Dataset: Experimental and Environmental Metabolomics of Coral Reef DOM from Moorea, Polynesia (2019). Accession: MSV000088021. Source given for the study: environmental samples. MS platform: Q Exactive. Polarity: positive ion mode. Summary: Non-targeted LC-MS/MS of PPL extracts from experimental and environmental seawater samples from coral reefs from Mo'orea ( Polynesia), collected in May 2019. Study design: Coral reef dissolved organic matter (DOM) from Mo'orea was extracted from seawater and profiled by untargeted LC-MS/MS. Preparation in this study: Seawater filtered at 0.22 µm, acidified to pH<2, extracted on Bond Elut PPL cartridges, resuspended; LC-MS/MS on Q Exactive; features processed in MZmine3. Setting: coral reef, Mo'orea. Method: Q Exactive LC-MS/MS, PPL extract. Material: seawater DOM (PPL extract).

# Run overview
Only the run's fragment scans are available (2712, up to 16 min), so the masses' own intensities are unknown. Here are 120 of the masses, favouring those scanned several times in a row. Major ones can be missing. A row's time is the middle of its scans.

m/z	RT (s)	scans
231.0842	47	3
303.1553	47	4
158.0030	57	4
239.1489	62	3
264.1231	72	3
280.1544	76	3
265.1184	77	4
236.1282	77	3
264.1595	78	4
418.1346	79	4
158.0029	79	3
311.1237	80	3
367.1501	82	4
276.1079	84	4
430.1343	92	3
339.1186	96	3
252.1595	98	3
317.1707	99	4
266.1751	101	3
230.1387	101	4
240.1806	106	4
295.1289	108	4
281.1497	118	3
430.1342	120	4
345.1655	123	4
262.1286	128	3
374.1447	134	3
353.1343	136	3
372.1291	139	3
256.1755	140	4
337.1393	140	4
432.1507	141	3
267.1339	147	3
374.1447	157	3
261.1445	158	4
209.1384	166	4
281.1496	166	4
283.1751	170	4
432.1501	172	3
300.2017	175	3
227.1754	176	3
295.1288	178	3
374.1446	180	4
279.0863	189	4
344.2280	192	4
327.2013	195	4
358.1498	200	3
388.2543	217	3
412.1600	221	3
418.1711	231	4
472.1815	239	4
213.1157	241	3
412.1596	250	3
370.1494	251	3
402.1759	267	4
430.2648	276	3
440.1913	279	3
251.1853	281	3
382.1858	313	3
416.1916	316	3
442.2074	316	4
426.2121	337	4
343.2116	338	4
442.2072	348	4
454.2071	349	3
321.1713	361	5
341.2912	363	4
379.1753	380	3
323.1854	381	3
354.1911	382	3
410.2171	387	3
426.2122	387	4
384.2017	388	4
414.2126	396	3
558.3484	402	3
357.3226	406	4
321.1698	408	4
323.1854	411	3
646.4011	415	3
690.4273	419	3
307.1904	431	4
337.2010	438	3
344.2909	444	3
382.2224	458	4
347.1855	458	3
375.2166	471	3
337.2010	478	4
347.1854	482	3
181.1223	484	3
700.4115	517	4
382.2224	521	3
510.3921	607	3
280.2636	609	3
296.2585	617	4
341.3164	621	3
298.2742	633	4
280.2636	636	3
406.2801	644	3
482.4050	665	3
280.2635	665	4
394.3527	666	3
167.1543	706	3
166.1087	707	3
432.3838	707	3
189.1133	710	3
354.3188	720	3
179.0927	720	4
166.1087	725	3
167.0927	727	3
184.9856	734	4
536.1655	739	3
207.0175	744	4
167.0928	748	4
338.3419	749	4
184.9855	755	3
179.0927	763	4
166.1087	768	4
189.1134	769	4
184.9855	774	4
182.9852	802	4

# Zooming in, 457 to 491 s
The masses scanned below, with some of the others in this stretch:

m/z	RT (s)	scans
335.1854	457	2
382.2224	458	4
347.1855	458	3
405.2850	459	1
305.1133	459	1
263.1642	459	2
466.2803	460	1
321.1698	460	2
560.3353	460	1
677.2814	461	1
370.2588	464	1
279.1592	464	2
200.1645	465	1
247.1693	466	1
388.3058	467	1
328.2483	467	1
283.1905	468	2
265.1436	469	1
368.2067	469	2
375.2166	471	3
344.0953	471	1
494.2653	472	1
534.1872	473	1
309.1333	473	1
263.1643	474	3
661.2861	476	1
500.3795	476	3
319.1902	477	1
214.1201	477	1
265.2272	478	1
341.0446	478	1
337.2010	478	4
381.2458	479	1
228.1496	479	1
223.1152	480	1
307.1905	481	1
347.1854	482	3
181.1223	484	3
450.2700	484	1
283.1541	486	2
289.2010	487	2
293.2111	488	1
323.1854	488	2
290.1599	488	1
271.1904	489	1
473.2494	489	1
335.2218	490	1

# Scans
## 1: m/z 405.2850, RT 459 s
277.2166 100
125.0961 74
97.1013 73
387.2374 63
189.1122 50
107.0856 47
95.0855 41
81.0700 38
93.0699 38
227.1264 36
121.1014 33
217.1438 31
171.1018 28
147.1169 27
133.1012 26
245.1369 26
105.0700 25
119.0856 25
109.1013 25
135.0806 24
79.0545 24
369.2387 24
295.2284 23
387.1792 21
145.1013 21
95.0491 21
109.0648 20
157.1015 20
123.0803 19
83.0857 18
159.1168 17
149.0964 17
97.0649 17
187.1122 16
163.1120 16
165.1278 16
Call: C21H41O7+; most likely C21H40O7 as [M+H]+. No structure assigned. (p = 0.79).
Annotated peaks: 79.0545 C6H7+ | 81.0700 C6H9+ | 83.0857 C6H11+ | 93.0699 C7H9+ | 95.0491 C6H7O+ | 95.0855 C7H11+ | 97.0649 C6H9O+ | 97.1013 C7H13+ | 105.0700 C8H9+ | 107.0856 C8H11+ | 109.0648 C7H9O+ | 109.1013 C8H13+ | 119.0856 C9H11+ | 121.1014 C9H13+ | 123.0803 C8H11O+ | 125.0961 C8H13O+ | 133.1012 C10H13+ | 135.0806 C9H11O+ | 145.1013 C11H13+ | 147.1169 C11H15+ | 149.0964 C10H13O+ | 157.1015 C12H13+ | 159.1168 C12H15+ | 163.1120 C11H15O+ | 165.1278 C11H17O+ | 171.1018 C9H15O3+ | 187.1122 C13H15O+ | 189.1122 C9H17O4+ | 217.1438 C11H21O4+ | 277.2166 C18H29O2+

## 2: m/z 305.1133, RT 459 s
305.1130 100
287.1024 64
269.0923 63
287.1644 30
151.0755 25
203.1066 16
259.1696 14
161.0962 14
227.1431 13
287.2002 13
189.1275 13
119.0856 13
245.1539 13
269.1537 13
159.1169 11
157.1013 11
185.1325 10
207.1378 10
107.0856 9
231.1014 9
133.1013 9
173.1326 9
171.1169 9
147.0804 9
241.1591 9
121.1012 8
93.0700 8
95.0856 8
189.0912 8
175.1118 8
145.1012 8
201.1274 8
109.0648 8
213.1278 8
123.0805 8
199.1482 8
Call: Tentative composition C15H17N2O5+. (p = 0.61).
Annotated peaks: 93.0700 C7H9+ | 95.0856 C7H11+ | 107.0856 C8H11+ | 109.0648 C7H9O+ | 119.0856 C9H11+ | 121.1012 C9H13+ | 123.0805 C8H11O+ | 133.1013 C10H13+ | 145.1012 C11H13+ | 147.0804 C10H11O+ | 151.0755 C9H11O2+ | 157.1013 C12H13+ | 159.1169 C12H15+ | 161.0962 C11H13O+ | 171.1169 C13H15+ | 173.1326 C13H17+ | 175.1118 C12H15O+ | 185.1325 C14H17+ | 189.0912 C12H13O2+ | 189.1275 C13H17O+ | 201.1274 C14H17O+ | 203.1066 C13H15O2+ | 231.1014 C14H15O3+ | 269.0923 C15H13N2O3+ | 287.1024 C15H15N2O4+ | 305.1130 precursor

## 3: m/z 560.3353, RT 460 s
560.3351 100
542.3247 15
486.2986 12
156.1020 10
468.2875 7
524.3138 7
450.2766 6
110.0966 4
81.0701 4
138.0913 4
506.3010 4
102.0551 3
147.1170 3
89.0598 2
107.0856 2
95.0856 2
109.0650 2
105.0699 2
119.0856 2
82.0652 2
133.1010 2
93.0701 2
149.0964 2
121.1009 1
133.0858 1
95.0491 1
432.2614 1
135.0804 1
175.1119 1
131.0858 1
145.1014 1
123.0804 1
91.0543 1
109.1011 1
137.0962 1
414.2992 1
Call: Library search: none. Candidate ion formulas, none certain: C28H51NO8P+, score 0.81; C33H47NNaO5+, score 0.18. The first would be C28H50NO8P as [M+H]+. Assuming C28H51NO8P+: assigned product ions: 542.3247 C28H49NO7P+, 524.3138 C28H47NO6P+, 486.2986 C25H45NO6P+, 468.2875 C25H43NO5P+, 450.2766 C25H41NO4P+, 414.2992 C19H45NO6P+, 175.1119 C12H15O+, 156.1020 C8H14NO2+, 149.0964 C10H13O+, 147.1170 C11H15+, 145.1014 C11H13+, 138.0913 C8H12NO+, 137.0962 C9H13O+, 135.0804 C9H11O+, 133.1010 C10H13+, 131.0858 C10H11+, 123.0804 C8H11O+, 121.1009 C9H13+, 119.0856 C9H11+, 110.0966 C7H12N+, 109.1011 C8H13+, 109.0650 C7H9O+, 107.0856 C8H11+, 105.0699 C8H9+, 102.0551 C4H8NO2+, 95.0856 C7H11+, 95.0491 C6H7O+, 93.0701 C7H9+, 91.0543 C7H7+, 82.0652 C5H8N+, 81.0701 C6H9+. Mass differences fit H2O to 542.3247, 2 H2O to 524.3138.

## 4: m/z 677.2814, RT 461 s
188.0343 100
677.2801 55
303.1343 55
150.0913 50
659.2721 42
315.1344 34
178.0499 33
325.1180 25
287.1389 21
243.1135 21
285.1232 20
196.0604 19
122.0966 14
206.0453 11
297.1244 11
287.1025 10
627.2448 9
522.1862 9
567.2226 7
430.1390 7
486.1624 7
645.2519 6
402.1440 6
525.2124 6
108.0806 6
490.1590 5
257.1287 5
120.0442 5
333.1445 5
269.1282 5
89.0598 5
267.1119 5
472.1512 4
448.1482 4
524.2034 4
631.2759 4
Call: C35H41N4O10+; most likely C35H40N4O10 as [M+H]+. No structure assigned. (p = 0.96). Class: Tetrapyrroles and derivatives.
Annotated peaks: 108.0806 C7H10N+ | 120.0442 C7H6NO+ | 122.0966 C8H12N+ | 150.0913 C9H12NO+ | 178.0499 C9H8NO3+ | 188.0343 C10H6NO3+ | 196.0604 C9H10NO4+ | 206.0453 C10H8NO4+ | 243.1135 C14H15N2O2+ | 257.1287 C15H17N2O2+ | 269.1282 C16H17N2O2+ | 285.1232 C16H17N2O3+ | 287.1025 C15H15N2O4+ | 287.1389 C16H19N2O3+ | 297.1244 C17H17N2O3+ | 303.1343 C16H19N2O4+ | 315.1344 C17H19N2O4+ | 325.1180 C18H17N2O4+ | 333.1445 C17H21N2O5+ | 402.1440 C23H20N3O4+ | 430.1390 C24H20N3O5+ | 472.1512 C26H22N3O6+ | 522.1862 C27H28N3O8+ | 627.2448 C34H35N4O8+ | 659.2721 C35H39N4O9+ | 677.2801 precursor

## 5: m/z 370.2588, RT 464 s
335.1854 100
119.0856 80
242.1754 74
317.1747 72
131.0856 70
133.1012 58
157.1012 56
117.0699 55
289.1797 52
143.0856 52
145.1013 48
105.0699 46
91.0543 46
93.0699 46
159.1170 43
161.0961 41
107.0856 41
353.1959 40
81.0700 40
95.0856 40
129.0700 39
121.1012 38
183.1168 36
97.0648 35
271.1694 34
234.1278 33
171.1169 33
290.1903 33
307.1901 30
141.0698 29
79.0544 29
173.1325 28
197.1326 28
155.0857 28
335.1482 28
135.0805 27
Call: The ion is C20H36NO5+. (p = 0.93).
Annotated peaks: 79.0544 C6H7+ | 81.0700 C6H9+ | 91.0543 C7H7+ | 93.0699 C7H9+ | 95.0856 C7H11+ | 97.0648 C6H9O+ | 105.0699 C8H9+ | 107.0856 C8H11+ | 117.0699 C9H9+ | 119.0856 C9H11+ | 121.1012 C9H13+ | 129.0700 C10H9+ | 131.0856 C10H11+ | 133.1012 C10H13+ | 135.0805 C9H11O+ | 141.0698 C11H9+ | 143.0856 C11H11+ | 145.1013 C11H13+ | 155.0857 C12H11+ | 157.1012 C12H13+ | 159.1170 C12H15+ | 161.0961 C11H13O+ | 171.1169 C13H15+ | 173.1325 C13H17+ | 183.1168 C14H15+ | 197.1326 C15H17+ | 242.1754 C13H24NO3+ | 271.1694 C18H23O2+ | 289.1797 C18H25O3+ | 307.1901 C18H27O4+

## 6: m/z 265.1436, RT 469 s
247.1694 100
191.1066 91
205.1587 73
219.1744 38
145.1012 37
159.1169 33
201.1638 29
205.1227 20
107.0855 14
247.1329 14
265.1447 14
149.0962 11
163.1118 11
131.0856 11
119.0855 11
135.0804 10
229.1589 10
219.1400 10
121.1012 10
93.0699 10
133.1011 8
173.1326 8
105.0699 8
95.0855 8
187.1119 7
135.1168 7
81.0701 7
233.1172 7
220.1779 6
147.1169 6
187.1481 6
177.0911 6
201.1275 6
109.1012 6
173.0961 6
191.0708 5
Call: C15H21O4+; most likely C15H20O4 as [M+H]+. No structure assigned. (p = 0.72).
Annotated peaks: 81.0701 C6H9+ | 93.0699 C7H9+ | 95.0855 C7H11+ | 105.0699 C8H9+ | 107.0855 C8H11+ | 109.1012 C8H13+ | 119.0855 C9H11+ | 121.1012 C9H13+ | 131.0856 C10H11+ | 133.1011 C10H13+ | 135.0804 C9H11O+ | 135.1168 C10H15+ | 145.1012 C11H13+ | 147.1169 C11H15+ | 149.0962 C10H13O+ | 159.1169 C12H15+ | 163.1118 C11H15O+ | 173.0961 C12H13O+ | 173.1326 C13H17+ | 177.0911 C11H13O2+ | 187.1119 C13H15O+ | 187.1481 C14H19+ | 191.0708 C11H11O3+ | 191.1066 C12H15O2+ | 201.1275 C14H17O+ | 205.1227 C13H17O2+ | 233.1172 C14H17O3+ | 247.1329 C15H19O3+ | 265.1447 precursor

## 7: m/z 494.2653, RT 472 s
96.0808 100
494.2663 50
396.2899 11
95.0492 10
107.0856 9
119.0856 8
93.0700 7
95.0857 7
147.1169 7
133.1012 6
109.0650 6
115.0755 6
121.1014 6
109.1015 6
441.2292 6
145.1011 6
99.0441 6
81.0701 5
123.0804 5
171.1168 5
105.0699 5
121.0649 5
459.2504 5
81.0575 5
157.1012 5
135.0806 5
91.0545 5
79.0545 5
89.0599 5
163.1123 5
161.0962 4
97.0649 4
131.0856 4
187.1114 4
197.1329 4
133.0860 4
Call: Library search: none. Candidate ion formulas, none certain: C28H36N3O5+, score 0.54. The first would be C28H35N3O5 as [M+H]+. Assuming C28H36N3O5+: fragments: 187.1114 C13H15O+, 171.1168 C13H15+, 163.1123 C11H15O+, 161.0962 C11H13O+, 157.1012 C12H13+, 147.1169 C11H15+, 145.1011 C11H13+, 135.0806 C9H11O+, 133.1012 C10H13+, 131.0856 C10H11+, 123.0804 C8H11O+, 121.1014 C9H13+, 121.0649 C8H9O+, 119.0856 C9H11+, 115.0755 C6H11O2+, 109.1015 C8H13+, 109.0650 C7H9O+, 107.0856 C8H11+, 105.0699 C8H9+, 99.0441 C5H7O2+, 97.0649 C6H9O+, 96.0808 C6H10N+, 95.0857 C7H11+, 95.0492 C6H7O+, 93.0700 C7H9+, 91.0545 C7H7+, 81.0701 C6H9+, 79.0545 C6H7+.

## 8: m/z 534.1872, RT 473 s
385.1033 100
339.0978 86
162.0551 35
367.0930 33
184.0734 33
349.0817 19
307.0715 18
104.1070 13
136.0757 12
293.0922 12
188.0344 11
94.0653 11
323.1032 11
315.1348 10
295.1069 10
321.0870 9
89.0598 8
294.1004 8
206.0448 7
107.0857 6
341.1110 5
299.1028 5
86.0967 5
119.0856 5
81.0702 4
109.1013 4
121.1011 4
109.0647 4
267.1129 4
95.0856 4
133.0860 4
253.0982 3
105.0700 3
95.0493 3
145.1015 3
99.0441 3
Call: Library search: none. Candidate ion formulas, none certain: C28H28N3O8+, score 0.45. Fragments with one fitting formula: 136.0757 C8H10NO+, 107.0857 C8H11+, 104.1070 C5H14NO+, 94.0653 C6H8N+, 89.0598 C4H9O2+.

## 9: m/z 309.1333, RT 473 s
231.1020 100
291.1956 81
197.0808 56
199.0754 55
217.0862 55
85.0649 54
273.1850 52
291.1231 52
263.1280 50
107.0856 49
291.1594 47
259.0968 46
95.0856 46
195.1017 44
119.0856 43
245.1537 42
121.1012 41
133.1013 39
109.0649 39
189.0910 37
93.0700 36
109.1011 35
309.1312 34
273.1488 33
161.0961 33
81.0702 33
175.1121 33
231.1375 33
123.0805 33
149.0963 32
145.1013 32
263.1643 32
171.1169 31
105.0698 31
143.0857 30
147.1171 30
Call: C16H21O6+; most likely C16H20O6 as [M+H]+. No structure assigned. (p = 0.79).
Annotated peaks: 81.0702 C6H9+ | 85.0649 C5H9O+ | 93.0700 C7H9+ | 95.0856 C7H11+ | 105.0698 C8H9+ | 107.0856 C8H11+ | 109.0649 C7H9O+ | 109.1011 C8H13+ | 119.0856 C9H11+ | 121.1012 C9H13+ | 123.0805 C8H11O+ | 133.1013 C10H13+ | 143.0857 C11H11+ | 145.1013 C11H13+ | 147.1171 C11H15+ | 149.0963 C10H13O+ | 161.0961 C11H13O+ | 171.1169 C13H15+ | 175.1121 C12H15O+ | 189.0910 C12H13O2+ | 195.1017 C11H15O3+ | 197.0808 C10H13O4+ | 199.0754 C13H11O2+ | 217.0862 C13H13O3+ | 231.1020 C14H15O3+ | 231.1375 C15H19O2+ | 259.0968 C15H15O4+ | 263.1280 C15H19O4+ | 291.1231 C16H19O5+ | 309.1312 precursor
Chance of each structure for C16H20O6 [M+H]+: COC1=C(OC)C(=O)C(CC=C(C)CCC(=O)O)=C(C)C1=O 0.10 | COC1=C(OC)C(=O)C(CCC2(C)CCC(=O)O2)=C(C)C1=O 0.07 | COCC12C(=O)C(OC)=CC(=O)C1CC=C(C)C2CC(=O)O 0.05 | none of these 0.78

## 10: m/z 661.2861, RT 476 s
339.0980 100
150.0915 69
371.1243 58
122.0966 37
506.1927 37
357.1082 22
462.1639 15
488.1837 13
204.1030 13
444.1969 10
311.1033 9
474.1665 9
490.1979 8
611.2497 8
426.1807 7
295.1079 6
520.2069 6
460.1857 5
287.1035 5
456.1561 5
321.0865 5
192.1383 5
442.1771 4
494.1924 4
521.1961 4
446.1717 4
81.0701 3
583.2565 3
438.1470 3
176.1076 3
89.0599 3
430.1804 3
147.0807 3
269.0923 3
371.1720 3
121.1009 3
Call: C35H41N4O9+; most likely C35H40N4O9 as [M+H]+. No structure assigned. A better scan would help confirm this. (p = 0.78).
Annotated peaks: 122.0966 C8H12N+ | 150.0915 C9H12NO+ | 192.1383 C12H18NO+ | 204.1030 C12H14NO2+ | 287.1035 C15H15N2O4+ | 295.1079 C17H15N2O3+ | 311.1033 C17H15N2O4+ | 321.0865 C18H13N2O4+ | 339.0980 C18H15N2O5+ | 357.1082 C18H17N2O6+ | 371.1243 C19H19N2O6+ | 426.1807 C26H24N3O3+ | 444.1969 C19H30N3O9+ | 456.1561 C26H22N3O5+ | 460.1857 C26H26N3O5+ | 462.1639 C22H26N2O9+• | 474.1665 C26H24N3O6+ | 488.1837 C29H28O7+• | 490.1979 C27H28N3O6+ | 506.1927 C27H28N3O7+ | 520.2069 C28H30N3O7+ | 611.2497 C34H35N4O7+

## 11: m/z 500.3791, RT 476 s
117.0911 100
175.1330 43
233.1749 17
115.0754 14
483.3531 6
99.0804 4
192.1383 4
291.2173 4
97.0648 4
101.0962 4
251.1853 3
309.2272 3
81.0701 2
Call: [M+NH4]+ of C24H50O9, probably PPG (8), CC(O)COC(C)COC(C)COC(C)COC(C)COC(C)COC(C)COC(C)CO. (p = 0.77). Class: Organooxygen compounds.
Annotated peaks: 99.0804 C6H11O+ | 115.0754 C6H11O2+ | 117.0911 C6H13O2+ | 175.1330 C9H19O3+ | 233.1749 C12H25O4+ | 483.3531 C24H51O9+
Chance of each structure for C24H50O9 [M+NH4]+: PPG (8), CC(O)COC(C)COC(C)COC(C)COC(C)COC(C)COC(C)COC(C)CO 0.77 | OCCCOCCCOCCCOCCCOCCCOCCCOCCCOCCCO 0.05 | CC(O)COC(C)COC(C)COC(C)COCC(C)OCC(C)OCC(C)OCC(C)O 0.04 | none of these 0.14

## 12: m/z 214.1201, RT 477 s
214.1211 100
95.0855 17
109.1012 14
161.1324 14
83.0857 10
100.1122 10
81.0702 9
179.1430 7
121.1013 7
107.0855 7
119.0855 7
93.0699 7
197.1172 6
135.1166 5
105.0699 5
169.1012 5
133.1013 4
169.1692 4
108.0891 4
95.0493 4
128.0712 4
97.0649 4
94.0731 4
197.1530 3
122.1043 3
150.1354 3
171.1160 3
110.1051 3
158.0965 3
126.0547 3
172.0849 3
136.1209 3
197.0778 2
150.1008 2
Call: Tentative composition C12H17NNaO+. A better scan would help confirm this. (p = 0.79).
Annotated peaks: 81.0702 C6H9+ | 83.0857 C6H11+ | 93.0699 C7H9+ | 95.0493 C6H7O+ | 95.0855 C7H11+ | 97.0649 C6H9O+ | 100.1122 C6H14N+ | 105.0699 C8H9+ | 107.0855 C8H11+ | 109.1012 C8H13+ | 119.0855 C9H11+ | 121.1013 C9H13+ | 133.1013 C10H13+ | 135.1166 C10H15+ | 158.0965 C11H12N+ | 161.1324 C12H17+ | 197.1172 C12H16NNa+• | 214.1211 precursor

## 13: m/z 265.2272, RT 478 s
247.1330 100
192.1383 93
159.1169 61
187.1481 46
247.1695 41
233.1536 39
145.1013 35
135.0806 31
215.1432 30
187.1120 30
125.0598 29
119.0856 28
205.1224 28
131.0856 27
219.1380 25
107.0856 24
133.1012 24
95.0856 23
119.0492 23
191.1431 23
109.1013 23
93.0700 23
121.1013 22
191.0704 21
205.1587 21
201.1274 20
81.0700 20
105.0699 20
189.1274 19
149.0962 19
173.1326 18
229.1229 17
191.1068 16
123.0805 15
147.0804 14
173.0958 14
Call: Tentative composition C16H29N2O+. This spectrum alone may not be enough to confirm it. (p = 0.68).
Annotated peaks: 81.0700 C6H9+ | 93.0700 C7H9+ | 95.0856 C7H11+ | 105.0699 C8H9+ | 107.0856 C8H11+ | 109.1013 C8H13+ | 119.0492 C8H7O+ | 119.0856 C9H11+ | 121.1013 C9H13+ | 123.0805 C8H11O+ | 131.0856 C10H11+ | 133.1012 C10H13+ | 135.0806 C9H11O+ | 145.1013 C11H13+ | 149.0962 C10H13O+ | 173.1326 C13H17+ | 187.1481 C14H19+ | 191.1431 C13H19O+ | 192.1383 C12H18NO+ | 205.1587 C14H21O+

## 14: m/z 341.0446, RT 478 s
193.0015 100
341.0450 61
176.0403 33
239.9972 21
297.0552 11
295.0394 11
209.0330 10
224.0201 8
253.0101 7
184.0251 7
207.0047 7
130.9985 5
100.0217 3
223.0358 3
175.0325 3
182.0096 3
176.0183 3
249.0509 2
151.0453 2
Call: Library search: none. Formula: undetermined. Mass differences fit CO2 to 297.0552, CH2O2 to 295.0394.

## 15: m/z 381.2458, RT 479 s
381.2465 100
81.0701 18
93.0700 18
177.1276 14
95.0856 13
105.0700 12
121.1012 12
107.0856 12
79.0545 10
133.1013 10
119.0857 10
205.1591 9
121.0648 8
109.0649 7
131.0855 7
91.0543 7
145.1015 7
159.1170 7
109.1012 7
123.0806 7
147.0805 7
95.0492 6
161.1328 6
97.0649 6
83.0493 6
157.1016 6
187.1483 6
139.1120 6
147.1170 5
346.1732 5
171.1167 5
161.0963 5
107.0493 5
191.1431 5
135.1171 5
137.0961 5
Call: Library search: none. Candidate ion formulas, none certain: C22H37O3S+, score 0.57. Assuming C22H37O3S+: peaks explained: 205.1591 C14H21O+, 191.1431 C13H19O+, 187.1483 C14H19+, 177.1276 C12H17O+, 171.1167 C13H15+, 161.1328 C12H17+, 161.0963 C11H13O+, 159.1170 C12H15+, 157.1016 C12H13+, 147.1170 C11H15+, 147.0805 C10H11O+, 145.1015 C11H13+, 139.1120 C9H15O+, 137.0961 C9H13O+, 135.1171 C10H15+, 133.1013 C10H13+, 131.0855 C10H11+, 123.0806 C8H11O+, 121.1012 C9H13+, 121.0648 C8H9O+, 119.0857 C9H11+, 109.1012 C8H13+, 109.0649 C7H9O+, 107.0856 C8H11+, 107.0493 C7H7O+, 105.0700 C8H9+, 97.0649 C6H9O+, 95.0856 C7H11+, 95.0492 C6H7O+, 93.0700 C7H9+, 91.0543 C7H7+, 83.0493 C5H7O+, 81.0701 C6H9+, 79.0545 C6H7+.

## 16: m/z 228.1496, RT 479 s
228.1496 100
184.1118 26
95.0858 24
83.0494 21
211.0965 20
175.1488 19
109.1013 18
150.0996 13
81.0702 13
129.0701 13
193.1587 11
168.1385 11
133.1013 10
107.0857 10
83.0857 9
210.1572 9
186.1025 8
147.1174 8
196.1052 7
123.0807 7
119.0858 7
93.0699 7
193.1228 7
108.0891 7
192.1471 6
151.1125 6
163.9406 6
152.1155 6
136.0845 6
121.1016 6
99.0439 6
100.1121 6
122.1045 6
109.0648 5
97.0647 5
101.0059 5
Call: Tentative composition C14H18N3+. A better scan would help confirm this.

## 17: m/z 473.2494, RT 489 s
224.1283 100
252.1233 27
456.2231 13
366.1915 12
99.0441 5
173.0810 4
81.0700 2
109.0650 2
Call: Formula only (level 4): ion C22H37N2O9+; adduct uncertain.
Annotated peaks: 99.0441 C5H7O2+ | 224.1283 C12H18NO3+ | 252.1233 C13H18NO4+ | 366.1915 C19H28NO6+ | 456.2231 C22H34NO9+

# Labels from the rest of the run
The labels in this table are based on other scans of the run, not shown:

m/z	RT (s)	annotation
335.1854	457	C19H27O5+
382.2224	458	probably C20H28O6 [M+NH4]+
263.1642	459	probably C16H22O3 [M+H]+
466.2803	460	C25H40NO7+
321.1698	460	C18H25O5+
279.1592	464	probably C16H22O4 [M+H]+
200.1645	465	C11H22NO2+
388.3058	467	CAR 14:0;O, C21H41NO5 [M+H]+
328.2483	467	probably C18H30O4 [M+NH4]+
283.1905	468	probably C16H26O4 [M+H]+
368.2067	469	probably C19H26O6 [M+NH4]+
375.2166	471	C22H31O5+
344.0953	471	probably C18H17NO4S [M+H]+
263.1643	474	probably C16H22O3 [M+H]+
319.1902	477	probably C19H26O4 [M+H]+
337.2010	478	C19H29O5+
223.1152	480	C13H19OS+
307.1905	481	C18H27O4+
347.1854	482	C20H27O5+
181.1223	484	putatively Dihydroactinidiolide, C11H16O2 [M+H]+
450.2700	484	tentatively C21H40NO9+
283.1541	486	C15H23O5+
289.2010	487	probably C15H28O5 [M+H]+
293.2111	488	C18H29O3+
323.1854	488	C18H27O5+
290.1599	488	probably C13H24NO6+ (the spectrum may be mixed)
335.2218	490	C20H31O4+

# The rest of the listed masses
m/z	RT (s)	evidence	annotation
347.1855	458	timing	probably [M+H-H2O]+ of the molecule that gives 382.2224 (C20H28O6)
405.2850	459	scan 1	probably C21H40O7 [M+H]+
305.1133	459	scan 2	tentatively C15H17N2O5+
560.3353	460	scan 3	no label
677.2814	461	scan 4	probably C35H40N4O10 [M+H]+
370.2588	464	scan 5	C20H36NO5+
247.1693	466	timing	probably [M+H-2H2O]+ of the molecule that gives 283.1905 (C16H26O4)
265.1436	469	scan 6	probably C15H20O4 [M+H]+
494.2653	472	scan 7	no label
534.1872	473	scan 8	no label
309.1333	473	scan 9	probably C16H20O6 [M+H]+
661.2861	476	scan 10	probably C35H40N4O9 [M+H]+
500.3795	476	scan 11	likely PPG (8), C24H50O9 [M+NH4]+, usually a lab contaminant
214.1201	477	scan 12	tentatively C12H17NNaO+
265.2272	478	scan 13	tentatively C16H29N2O+
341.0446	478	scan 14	no label
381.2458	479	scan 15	no label
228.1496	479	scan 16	tentatively C14H18N3+
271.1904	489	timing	probably [M+H-H2O]+ of the molecule that gives 289.2010 (C15H28O5)
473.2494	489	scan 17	C22H37N2O9+

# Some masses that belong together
- At 458 s, 2 masses probably come from one molecule, C20H28O6: 382.2224 [M+NH4]+ and 347.1855 [M+H-H2O]+.
- At 468 s, 2 masses probably come from one molecule, C16H26O4: 283.1905 [M+H]+ and 247.1693 [M+H-2H2O]+.
- At 487 s, 2 masses probably come from one molecule, C15H28O5: 289.2010 [M+H]+ and 271.1904 [M+H-H2O]+.